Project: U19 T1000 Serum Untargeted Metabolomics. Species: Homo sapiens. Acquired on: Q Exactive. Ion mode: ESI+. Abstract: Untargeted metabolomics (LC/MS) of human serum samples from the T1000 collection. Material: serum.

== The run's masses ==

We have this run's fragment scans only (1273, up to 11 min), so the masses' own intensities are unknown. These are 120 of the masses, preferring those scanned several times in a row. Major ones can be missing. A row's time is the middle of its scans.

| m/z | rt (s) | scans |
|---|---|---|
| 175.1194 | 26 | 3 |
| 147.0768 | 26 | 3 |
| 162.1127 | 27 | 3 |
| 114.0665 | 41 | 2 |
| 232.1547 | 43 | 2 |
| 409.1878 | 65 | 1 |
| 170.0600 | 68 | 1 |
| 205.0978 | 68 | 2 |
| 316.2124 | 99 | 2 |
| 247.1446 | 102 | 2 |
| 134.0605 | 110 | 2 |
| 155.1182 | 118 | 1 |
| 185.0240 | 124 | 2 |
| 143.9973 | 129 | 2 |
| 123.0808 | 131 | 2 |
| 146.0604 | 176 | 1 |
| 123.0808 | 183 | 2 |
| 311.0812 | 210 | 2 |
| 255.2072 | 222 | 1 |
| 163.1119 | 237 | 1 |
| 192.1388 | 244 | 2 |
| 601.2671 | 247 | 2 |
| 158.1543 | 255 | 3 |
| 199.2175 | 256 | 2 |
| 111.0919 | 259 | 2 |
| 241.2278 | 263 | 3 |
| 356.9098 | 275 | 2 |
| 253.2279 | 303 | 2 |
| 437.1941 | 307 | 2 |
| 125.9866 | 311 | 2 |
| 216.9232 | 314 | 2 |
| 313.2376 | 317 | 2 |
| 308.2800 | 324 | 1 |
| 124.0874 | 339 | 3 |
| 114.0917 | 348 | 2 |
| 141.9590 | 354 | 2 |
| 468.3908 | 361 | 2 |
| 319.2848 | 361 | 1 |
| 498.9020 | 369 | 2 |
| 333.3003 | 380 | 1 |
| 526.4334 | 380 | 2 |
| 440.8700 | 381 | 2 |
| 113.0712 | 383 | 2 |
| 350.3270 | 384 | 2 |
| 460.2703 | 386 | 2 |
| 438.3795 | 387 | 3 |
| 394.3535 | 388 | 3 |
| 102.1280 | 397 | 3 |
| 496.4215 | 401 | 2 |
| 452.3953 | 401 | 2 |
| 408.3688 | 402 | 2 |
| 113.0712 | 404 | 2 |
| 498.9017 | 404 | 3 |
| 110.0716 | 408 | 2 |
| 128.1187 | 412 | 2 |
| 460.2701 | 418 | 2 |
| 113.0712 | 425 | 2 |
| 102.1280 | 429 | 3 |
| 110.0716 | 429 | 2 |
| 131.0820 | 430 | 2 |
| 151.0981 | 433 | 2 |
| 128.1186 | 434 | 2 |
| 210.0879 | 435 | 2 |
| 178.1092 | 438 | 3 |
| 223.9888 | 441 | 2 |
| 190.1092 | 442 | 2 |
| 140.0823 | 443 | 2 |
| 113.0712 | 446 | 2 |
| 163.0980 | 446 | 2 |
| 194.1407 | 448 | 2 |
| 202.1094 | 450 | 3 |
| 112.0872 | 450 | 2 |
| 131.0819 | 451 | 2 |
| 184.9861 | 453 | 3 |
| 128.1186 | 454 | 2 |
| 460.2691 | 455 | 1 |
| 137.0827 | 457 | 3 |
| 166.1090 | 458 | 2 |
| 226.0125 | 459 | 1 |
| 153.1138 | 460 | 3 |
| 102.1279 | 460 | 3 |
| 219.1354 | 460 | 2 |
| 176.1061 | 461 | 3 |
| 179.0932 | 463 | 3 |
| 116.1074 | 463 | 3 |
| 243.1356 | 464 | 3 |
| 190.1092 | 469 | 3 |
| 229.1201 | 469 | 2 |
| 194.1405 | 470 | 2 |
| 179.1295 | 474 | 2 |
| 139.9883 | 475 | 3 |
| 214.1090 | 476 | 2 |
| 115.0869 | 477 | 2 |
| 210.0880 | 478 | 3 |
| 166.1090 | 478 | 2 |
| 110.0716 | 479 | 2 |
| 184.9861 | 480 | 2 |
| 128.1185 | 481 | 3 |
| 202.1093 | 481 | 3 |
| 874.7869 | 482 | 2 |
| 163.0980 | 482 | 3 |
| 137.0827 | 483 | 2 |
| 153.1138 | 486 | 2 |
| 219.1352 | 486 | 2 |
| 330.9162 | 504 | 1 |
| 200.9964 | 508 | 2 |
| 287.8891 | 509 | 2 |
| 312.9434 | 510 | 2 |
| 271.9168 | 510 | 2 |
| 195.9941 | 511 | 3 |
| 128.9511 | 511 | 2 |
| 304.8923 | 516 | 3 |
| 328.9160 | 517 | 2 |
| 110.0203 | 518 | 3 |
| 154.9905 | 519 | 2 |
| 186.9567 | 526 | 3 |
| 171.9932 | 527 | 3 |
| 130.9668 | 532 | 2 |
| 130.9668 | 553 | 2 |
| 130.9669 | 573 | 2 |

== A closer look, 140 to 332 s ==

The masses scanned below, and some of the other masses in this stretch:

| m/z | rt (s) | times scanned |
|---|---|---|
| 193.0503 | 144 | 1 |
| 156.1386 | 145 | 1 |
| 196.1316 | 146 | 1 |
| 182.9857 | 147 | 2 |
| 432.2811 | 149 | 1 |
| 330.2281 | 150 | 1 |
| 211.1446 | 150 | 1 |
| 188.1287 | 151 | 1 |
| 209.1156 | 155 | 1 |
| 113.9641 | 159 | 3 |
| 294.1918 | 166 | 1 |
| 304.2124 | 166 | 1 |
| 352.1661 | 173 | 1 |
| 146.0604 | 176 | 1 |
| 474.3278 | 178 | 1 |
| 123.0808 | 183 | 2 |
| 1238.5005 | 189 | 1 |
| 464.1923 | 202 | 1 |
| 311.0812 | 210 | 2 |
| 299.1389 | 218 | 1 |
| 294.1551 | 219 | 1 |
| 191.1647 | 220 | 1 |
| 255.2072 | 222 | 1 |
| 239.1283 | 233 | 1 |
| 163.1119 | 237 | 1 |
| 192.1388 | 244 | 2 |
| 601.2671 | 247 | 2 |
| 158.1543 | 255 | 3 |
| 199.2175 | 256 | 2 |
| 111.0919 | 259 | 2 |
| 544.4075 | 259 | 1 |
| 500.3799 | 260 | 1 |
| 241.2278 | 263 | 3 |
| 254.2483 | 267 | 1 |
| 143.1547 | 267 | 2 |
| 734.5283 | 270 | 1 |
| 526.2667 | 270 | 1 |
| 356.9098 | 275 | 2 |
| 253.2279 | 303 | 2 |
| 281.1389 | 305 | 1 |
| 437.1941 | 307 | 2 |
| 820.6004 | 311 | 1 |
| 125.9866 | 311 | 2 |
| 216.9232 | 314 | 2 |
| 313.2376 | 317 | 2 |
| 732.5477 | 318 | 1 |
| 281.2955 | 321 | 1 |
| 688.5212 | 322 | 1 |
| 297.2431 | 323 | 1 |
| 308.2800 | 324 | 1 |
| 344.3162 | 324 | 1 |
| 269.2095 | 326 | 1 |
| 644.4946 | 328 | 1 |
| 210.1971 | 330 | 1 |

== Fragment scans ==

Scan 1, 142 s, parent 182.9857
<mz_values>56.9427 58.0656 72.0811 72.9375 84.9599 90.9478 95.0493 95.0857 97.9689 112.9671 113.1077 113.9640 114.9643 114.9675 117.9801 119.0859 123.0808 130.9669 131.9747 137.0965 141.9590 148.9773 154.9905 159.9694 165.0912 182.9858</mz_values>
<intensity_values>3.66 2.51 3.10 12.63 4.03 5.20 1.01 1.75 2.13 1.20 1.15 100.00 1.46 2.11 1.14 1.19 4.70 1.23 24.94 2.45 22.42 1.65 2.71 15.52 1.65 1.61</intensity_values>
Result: Likely inorganic or metal-containing ion.

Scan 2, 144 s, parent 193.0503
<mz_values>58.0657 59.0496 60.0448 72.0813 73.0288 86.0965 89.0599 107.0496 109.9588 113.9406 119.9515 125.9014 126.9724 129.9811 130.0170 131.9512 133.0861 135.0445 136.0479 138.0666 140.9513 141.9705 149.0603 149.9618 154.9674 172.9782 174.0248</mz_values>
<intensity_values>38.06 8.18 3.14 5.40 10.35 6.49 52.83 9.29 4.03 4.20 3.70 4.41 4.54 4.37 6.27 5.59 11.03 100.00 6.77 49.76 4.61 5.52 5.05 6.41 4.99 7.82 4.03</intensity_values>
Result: By mass alone: 107.0496 C7H7O+, 73.0288 C3H5O2+, 58.0657 C3H8N+.

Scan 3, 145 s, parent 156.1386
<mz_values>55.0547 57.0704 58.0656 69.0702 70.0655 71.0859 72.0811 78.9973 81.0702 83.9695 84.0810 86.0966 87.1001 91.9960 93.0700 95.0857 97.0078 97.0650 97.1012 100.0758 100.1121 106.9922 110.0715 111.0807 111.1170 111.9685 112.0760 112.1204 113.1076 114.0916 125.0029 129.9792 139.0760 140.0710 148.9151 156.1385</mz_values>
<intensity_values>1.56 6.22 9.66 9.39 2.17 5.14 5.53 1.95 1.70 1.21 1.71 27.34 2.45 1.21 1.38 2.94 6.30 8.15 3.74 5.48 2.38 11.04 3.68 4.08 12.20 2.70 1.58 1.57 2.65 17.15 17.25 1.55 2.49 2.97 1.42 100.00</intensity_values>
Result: Tentatively the lipid FA 9:1 amide (C9H17NO, [M+H]+).
Assigned peaks: 156.1385 C9H18NO+ precursor; 114.0916 C6H12NO+ loss of C3H6; 112.0760 C6H10NO+ loss of C3H8; 111.1170 C8H15+ loss of CH3NO; 111.0807 C7H11O+ loss of C2H7N; 100.1121 C6H14N+ loss of C3H4O; 100.0758 C5H10NO+ loss of C4H8; 97.1012 C7H13+ loss of C2H5NO; 97.0650 C6H9O+ loss of C3H9N; 95.0857 C7H11+ loss of C2H7NO; 93.0700 C7H9+; 86.0966 C5H12N+ loss of C4H6O; 84.0810 C5H10N+ loss of C4H8O; 81.0702 C6H9+ loss of C3H9NO; 72.0811 C4H10N+ loss of C5H8O; 71.0859 C5H11+ loss of C4H7NO; 70.0655 C4H8N+ loss of C5H10O; 69.0702 C5H9+ loss of C4H9NO; 58.0656 C3H8N+ loss of C6H10O; 57.0704 C4H9+ loss of C5H9NO; 55.0547 C4H7+

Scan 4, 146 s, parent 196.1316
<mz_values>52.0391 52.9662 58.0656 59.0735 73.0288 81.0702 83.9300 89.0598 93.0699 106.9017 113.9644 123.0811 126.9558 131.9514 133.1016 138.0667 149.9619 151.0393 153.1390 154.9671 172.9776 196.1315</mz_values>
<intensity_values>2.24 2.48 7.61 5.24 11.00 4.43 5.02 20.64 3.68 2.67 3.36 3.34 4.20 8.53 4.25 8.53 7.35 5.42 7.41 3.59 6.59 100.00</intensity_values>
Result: Ion formula C9H19NNaO2+; adduct and structure open. Another ion of the same compound would help confirm this.

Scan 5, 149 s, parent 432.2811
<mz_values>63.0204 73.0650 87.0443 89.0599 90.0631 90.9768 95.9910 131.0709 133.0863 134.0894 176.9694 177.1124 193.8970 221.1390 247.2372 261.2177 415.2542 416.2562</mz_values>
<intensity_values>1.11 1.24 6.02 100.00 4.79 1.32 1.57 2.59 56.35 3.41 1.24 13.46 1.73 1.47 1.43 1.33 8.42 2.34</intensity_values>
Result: [M+NH4]+ of C18H38O10, probably Nonaethylene glycol, OCCOCCOCCOCCOCCOCCOCCOCCOCCO.
Chance of each structure for C18H38O10 [M+NH4]+: Nonaethylene glycol, OCCOCCOCCOCCOCCOCCOCCOCCOCCO, p=87%; none of these, p=13%
Assigned peaks: 415.2542 C18H39O10+ loss of NH3; 177.1124 C8H17O4+ (*CCOCCOCCOCCO); 133.0863 C6H13O3+ (*CCOCCOCCO); 89.0599 C4H9O2+ (*CCOCCO); 87.0443 C4H7O2+

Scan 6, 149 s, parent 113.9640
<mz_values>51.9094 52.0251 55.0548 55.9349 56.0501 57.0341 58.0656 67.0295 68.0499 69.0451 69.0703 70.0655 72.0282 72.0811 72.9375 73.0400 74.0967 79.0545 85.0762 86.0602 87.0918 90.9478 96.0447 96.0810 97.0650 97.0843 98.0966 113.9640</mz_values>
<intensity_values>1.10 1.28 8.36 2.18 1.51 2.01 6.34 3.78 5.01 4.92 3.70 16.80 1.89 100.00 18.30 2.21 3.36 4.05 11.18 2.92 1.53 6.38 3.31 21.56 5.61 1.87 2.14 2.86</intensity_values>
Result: Unknown.

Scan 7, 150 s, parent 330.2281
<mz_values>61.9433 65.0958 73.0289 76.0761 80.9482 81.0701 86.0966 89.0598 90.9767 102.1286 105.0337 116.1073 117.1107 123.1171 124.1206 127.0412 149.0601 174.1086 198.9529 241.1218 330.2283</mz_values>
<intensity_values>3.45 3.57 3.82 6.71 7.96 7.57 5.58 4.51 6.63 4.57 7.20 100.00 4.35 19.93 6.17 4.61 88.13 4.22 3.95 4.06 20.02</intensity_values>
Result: Ion formula probably C17H32NO5+. A better scan would help confirm this.
Assigned peaks: 330.2283 C17H32NO5+ precursor; 149.0601 C9H9O2+; 123.1171 C9H15+; 116.1073 C6H14NO+; 105.0337 C7H5O+; 102.1286 C6H16N+; 86.0966 C5H12N+; 81.0701 C6H9+; 76.0761 C3H10NO+

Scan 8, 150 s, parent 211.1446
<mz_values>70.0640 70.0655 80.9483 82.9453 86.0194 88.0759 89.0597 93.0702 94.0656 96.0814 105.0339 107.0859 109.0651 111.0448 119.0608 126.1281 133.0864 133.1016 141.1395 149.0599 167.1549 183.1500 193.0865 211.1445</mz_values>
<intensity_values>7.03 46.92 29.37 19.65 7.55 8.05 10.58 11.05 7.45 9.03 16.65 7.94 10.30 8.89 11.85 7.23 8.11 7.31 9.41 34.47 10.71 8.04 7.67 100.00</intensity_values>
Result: Ion formula probably C11H19N2O2+.
Assigned peaks: 211.1445 C11H19N2O2+ precursor; 183.1500 C10H19N2O+ loss of CO; 167.1549 C10H19N2+ loss of CO2; 141.1395 C8H17N2+ loss of C3H2O2; 133.1016 C10H13+ loss of CH6N2O2; 126.1281 C8H16N+ loss of C3H3NO2; 111.0448 C6H7O2+; 109.0651 C7H9O+; 107.0859 C8H11+; 105.0339 C7H5O+; 96.0814 C6H10N+; 94.0656 C6H8N+; 93.0702 C7H9+; 88.0759 C4H10NO+; 70.0655 C4H8N+

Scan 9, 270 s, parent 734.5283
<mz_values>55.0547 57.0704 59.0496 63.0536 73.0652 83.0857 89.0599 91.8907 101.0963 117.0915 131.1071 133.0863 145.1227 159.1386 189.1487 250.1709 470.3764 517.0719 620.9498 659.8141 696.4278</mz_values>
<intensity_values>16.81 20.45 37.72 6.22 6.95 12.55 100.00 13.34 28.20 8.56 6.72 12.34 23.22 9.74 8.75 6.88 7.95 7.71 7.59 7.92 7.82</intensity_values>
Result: Ion formula probably C35H76NO14+. Class: Organooxygen compounds.
Assigned peaks: 189.1487 C10H21O3+; 159.1386 C9H19O2+; 145.1227 C8H17O2+; 133.0863 C6H13O3+; 131.1071 C7H15O2+; 117.0915 C6H13O2+; 101.0963 C6H13O+; 89.0599 C4H9O2+; 83.0857 C6H11+; 73.0652 C4H9O+; 59.0496 C3H7O+; 57.0704 C4H9+; 55.0547 C4H7+

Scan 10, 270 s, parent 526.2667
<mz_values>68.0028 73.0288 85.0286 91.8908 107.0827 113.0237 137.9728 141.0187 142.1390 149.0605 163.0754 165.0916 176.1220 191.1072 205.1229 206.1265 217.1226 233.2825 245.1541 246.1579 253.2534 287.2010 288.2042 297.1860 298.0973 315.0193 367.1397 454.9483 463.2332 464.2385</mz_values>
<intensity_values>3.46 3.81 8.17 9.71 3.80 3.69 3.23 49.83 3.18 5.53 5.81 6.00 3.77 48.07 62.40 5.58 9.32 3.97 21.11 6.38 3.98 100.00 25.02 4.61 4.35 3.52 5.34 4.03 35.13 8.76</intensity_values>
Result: Ion C26H40NO10+, likely [M+NH4]+ of C26H36O10; structure open.
Assigned peaks: 463.2332 C25H35O8+ loss of CH5NO2; 367.1397 C18H23O8+; 297.1860 C20H25O2+; 287.2010 C19H27O2+; 245.1541 C16H21O2+; 217.1226 C14H17O2+; 205.1229 C13H17O2+; 191.1072 C12H15O2+; 165.0916 C10H13O2+; 163.0754 C10H11O2+; 149.0605 C9H9O2+; 141.0187 C6H5O4+; 85.0286 C4H5O2+

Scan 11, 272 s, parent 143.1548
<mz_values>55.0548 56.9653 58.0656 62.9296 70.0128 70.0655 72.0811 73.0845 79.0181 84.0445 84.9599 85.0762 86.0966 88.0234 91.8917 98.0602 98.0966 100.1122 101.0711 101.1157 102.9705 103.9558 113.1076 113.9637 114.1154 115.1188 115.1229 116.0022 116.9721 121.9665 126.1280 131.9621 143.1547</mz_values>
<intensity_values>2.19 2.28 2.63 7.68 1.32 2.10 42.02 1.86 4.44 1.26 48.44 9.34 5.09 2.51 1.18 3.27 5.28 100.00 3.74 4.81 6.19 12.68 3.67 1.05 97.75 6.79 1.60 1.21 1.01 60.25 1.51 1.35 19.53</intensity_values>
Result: Ion C8H19N2+, likely [M+H]+ of C8H18N2; structure open.
Assigned peaks: 143.1547 C8H19N2+ precursor; 100.1122 C6H14N+ loss of C2H5N; 98.0966 C6H12N+ loss of C2H7N; 86.0966 C5H12N+ loss of C3H7N; 85.0762 C4H9N2+ loss of C4H10; 72.0811 C4H10N+ loss of C4H9N

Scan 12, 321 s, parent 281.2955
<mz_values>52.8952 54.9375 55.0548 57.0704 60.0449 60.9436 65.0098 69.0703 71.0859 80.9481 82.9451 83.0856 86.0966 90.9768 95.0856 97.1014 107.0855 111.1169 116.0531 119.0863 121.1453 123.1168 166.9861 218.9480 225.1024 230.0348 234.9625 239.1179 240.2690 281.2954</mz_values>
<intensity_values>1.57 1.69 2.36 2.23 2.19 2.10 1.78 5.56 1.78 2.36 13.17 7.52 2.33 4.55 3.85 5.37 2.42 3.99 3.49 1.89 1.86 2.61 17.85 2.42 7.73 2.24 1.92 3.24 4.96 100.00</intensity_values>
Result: By mass alone: 123.1168 C9H15+, 111.1169 C8H15+, 97.1014 C7H13+, 95.0856 C7H11+, 86.0966 C5H12N+, 83.0856 C6H11+, 71.0859 C5H11+, 69.0703 C5H9+, 60.0449 C2H6NO+, 57.0704 C4H9+, 55.0548 C4H7+.

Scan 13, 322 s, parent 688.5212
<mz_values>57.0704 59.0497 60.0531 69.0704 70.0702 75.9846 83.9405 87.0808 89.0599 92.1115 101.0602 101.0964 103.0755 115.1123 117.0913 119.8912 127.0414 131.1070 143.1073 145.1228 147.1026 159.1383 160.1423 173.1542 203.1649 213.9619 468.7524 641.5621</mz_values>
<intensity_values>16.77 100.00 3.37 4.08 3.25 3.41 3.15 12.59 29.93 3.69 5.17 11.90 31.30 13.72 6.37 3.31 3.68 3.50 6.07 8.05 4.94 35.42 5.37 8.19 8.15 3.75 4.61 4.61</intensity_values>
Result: Ion C34H74NO12+, likely [M+NH4]+ of C34H70O12; structure open. Class: Organooxygen compounds.
Assigned peaks: 203.1649 C11H23O3+; 173.1542 C10H21O2+; 159.1383 C9H19O2+; 147.1026 C7H15O3+; 145.1228 C8H17O2+; 143.1073 C8H15O2+; 117.0913 C6H13O2+; 115.1123 C7H15O+; 103.0755 C5H11O2+; 101.0964 C6H13O+; 101.0602 C5H9O2+; 89.0599 C4H9O2+; 87.0808 C5H11O+; 69.0704 C5H9+; 59.0497 C3H7O+; 57.0704 C4H9+

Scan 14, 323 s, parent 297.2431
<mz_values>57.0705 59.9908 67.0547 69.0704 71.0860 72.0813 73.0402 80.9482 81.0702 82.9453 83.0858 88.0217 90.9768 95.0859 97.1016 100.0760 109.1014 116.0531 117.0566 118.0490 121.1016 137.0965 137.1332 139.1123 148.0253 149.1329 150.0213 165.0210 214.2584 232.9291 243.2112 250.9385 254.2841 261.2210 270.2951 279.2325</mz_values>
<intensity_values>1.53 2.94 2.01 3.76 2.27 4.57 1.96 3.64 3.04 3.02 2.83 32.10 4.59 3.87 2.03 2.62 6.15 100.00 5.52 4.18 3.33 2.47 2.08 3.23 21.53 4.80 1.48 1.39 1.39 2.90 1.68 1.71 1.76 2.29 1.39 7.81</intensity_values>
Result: Ion formula C18H33O3+; adduct and structure open. A better scan would help confirm this. Some main peaks are unassigned, so the spectrum may be mixed.

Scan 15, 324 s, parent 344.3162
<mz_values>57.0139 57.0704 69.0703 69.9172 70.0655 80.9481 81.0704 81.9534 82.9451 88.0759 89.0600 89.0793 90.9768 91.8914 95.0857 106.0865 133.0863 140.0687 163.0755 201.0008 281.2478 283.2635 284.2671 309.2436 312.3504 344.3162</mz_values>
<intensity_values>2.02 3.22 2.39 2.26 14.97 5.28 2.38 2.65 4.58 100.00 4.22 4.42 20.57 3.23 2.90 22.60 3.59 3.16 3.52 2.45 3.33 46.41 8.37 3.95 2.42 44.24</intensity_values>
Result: [M+H]+ of C20H41NO3; a weak lead is N,N-bis(2-hydroxyethyl)hexadecanamide, CCCCCCCCCCCCCCCC(=O)N(CCO)CCO or something close to it.
Assigned peaks: 344.3162 C20H42NO3+ precursor; 283.2635 C18H35O2+ loss of C2H7NO; 106.0865 C4H12NO2+; 88.0759 C4H10NO+; 70.0655 C4H8N+

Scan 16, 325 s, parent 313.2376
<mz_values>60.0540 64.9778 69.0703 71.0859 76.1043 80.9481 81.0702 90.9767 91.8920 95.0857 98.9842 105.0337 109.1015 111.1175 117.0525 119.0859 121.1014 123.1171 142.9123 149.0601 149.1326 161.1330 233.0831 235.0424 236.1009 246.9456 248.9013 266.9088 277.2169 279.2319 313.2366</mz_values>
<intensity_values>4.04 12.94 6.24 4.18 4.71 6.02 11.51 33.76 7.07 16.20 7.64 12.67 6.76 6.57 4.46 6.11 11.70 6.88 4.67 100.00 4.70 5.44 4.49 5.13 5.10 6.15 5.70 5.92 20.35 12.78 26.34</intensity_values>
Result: Tentatively the lipid FA 18:2;O2 (C18H32O4, [M+H]+). A better scan would help confirm this.
Assigned peaks: 313.2366 C18H33O4+ precursor; 277.2169 C18H29O2+ loss of 2 H2O; 161.1330 C12H17+; 149.1326 C11H17+; 149.0601 C9H9O2+; 123.1171 C9H15+; 121.1014 C9H13+; 119.0859 C9H11+; 111.1175 C8H15+; 109.1015 C8H13+; 105.0337 C7H5O+; 95.0857 C7H11+; 81.0702 C6H9+; 71.0859 C5H11+; 69.0703 C5H9+

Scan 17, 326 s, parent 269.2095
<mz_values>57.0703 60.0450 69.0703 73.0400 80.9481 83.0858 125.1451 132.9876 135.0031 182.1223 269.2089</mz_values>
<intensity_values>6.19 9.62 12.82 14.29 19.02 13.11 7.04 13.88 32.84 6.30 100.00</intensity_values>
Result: Ion formula C14H30NaO3+; adduct and structure open. Another ion of the same compound would help confirm this.

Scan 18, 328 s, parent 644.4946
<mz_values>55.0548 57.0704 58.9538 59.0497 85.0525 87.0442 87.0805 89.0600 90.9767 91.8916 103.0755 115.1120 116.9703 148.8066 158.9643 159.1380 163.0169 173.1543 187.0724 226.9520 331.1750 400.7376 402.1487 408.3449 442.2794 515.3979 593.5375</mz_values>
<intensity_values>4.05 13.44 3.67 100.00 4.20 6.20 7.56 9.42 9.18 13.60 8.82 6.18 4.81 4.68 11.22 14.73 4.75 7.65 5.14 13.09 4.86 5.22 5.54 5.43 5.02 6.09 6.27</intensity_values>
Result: Ion C32H70NO11+, likely [M+NH4]+ of C32H66O11; structure open. Class: Organooxygen compounds.
Assigned peaks: 331.1750 C16H27O7+; 173.1543 C10H21O2+; 159.1380 C9H19O2+; 115.1120 C7H15O+; 103.0755 C5H11O2+; 89.0600 C4H9O2+; 87.0805 C5H11O+; 87.0442 C4H7O2+; 59.0497 C3H7O+; 57.0704 C4H9+; 55.0548 C4H7+

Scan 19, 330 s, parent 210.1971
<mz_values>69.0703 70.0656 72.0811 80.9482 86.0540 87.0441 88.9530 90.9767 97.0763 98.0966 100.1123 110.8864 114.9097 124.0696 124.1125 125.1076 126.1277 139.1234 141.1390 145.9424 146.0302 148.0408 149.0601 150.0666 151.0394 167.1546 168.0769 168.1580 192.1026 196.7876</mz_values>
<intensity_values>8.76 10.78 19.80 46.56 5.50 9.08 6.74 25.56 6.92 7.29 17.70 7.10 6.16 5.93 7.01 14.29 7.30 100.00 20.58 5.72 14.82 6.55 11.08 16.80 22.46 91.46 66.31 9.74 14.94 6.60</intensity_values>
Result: Ion formula probably C12H24N3+.
Assigned peaks: 167.1546 C10H19N2+ loss of C2H5N; 141.1390 C8H17N2+ loss of C4H7N; 139.1234 C8H15N2+ loss of C4H9N; 126.1277 C8H16N+ loss of C4H8N2; 125.1076 C7H13N2+ loss of C5H11N; 124.1125 C8H14N+ loss of C4H10N2; 100.1123 C6H14N+; 98.0966 C6H12N+; 97.0763 C5H9N2+; 72.0811 C4H10N+; 70.0656 C4H8N+; 69.0703 C5H9+

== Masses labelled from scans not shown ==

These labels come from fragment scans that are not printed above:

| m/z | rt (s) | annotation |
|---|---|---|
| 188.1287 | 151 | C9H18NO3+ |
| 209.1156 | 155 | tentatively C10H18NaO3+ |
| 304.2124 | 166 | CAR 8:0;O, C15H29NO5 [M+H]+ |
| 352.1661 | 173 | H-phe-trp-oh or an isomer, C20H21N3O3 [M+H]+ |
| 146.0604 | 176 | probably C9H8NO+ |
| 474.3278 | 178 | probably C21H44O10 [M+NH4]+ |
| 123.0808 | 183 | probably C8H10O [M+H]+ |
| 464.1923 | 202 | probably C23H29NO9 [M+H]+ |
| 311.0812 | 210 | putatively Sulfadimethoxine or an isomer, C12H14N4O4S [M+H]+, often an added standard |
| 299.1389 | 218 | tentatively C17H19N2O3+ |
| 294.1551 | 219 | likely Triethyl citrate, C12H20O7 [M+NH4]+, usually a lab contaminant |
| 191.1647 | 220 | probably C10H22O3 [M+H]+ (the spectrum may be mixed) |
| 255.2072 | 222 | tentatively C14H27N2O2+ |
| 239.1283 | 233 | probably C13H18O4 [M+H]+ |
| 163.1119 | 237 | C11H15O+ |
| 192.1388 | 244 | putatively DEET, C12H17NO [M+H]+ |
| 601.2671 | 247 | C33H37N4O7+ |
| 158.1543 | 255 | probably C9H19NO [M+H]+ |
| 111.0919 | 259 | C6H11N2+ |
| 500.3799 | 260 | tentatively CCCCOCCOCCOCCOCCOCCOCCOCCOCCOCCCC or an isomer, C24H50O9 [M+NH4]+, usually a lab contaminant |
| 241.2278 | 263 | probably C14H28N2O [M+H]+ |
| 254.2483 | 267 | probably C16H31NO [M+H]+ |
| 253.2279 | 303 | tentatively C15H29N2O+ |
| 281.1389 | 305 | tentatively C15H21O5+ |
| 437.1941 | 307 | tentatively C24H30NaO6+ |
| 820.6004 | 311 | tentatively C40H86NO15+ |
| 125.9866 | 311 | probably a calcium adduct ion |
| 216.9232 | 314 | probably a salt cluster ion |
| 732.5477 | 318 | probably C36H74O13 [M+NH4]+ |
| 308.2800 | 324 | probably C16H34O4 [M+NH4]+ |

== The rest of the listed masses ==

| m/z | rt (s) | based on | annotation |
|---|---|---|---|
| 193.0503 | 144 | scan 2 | unknown |
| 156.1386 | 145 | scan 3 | tentatively FA 9:1 amide, C9H17NO [M+H]+ |
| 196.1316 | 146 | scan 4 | probably C9H19NNaO2+ |
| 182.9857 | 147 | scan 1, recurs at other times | probably an inorganic or metal-containing ion (perhaps background, or a peak's tail) |
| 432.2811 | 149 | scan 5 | likely Nonaethylene glycol, C18H38O10 [M+NH4]+, usually a lab contaminant |
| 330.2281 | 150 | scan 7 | tentatively C17H32NO5+ |
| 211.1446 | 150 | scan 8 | tentatively C11H19N2O2+ |
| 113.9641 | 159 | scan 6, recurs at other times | unknown (perhaps background, or a peak's tail) |
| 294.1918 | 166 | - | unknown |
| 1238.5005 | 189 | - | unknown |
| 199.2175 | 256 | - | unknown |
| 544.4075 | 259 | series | likely an ethoxylated polymer, one of a series with steps of C2H4O |
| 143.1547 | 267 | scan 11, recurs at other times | probably C8H18N2 [M+H]+ (perhaps background, or a peak's tail) |
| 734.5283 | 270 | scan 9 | tentatively C35H76NO14+ |
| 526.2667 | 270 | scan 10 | probably C26H36O10 [M+NH4]+ |
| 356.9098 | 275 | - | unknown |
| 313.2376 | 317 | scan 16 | tentatively FA 18:2;O2, C18H32O4 [M+H]+ |
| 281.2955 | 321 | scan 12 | unknown |
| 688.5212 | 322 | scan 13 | probably C34H70O12 [M+NH4]+ |
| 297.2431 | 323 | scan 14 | probably C18H33O3+ (the spectrum may be mixed) |
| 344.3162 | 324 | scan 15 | tentatively N,N-bis(2-hydroxyethyl)hexadecanamide or an isomer, C20H41NO3 [M+H]+, usually a lab contaminant |
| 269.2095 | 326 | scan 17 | probably C14H30NaO3+ |
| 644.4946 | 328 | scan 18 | probably C32H66O11 [M+NH4]+ |
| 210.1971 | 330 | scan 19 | tentatively C12H24N3+ |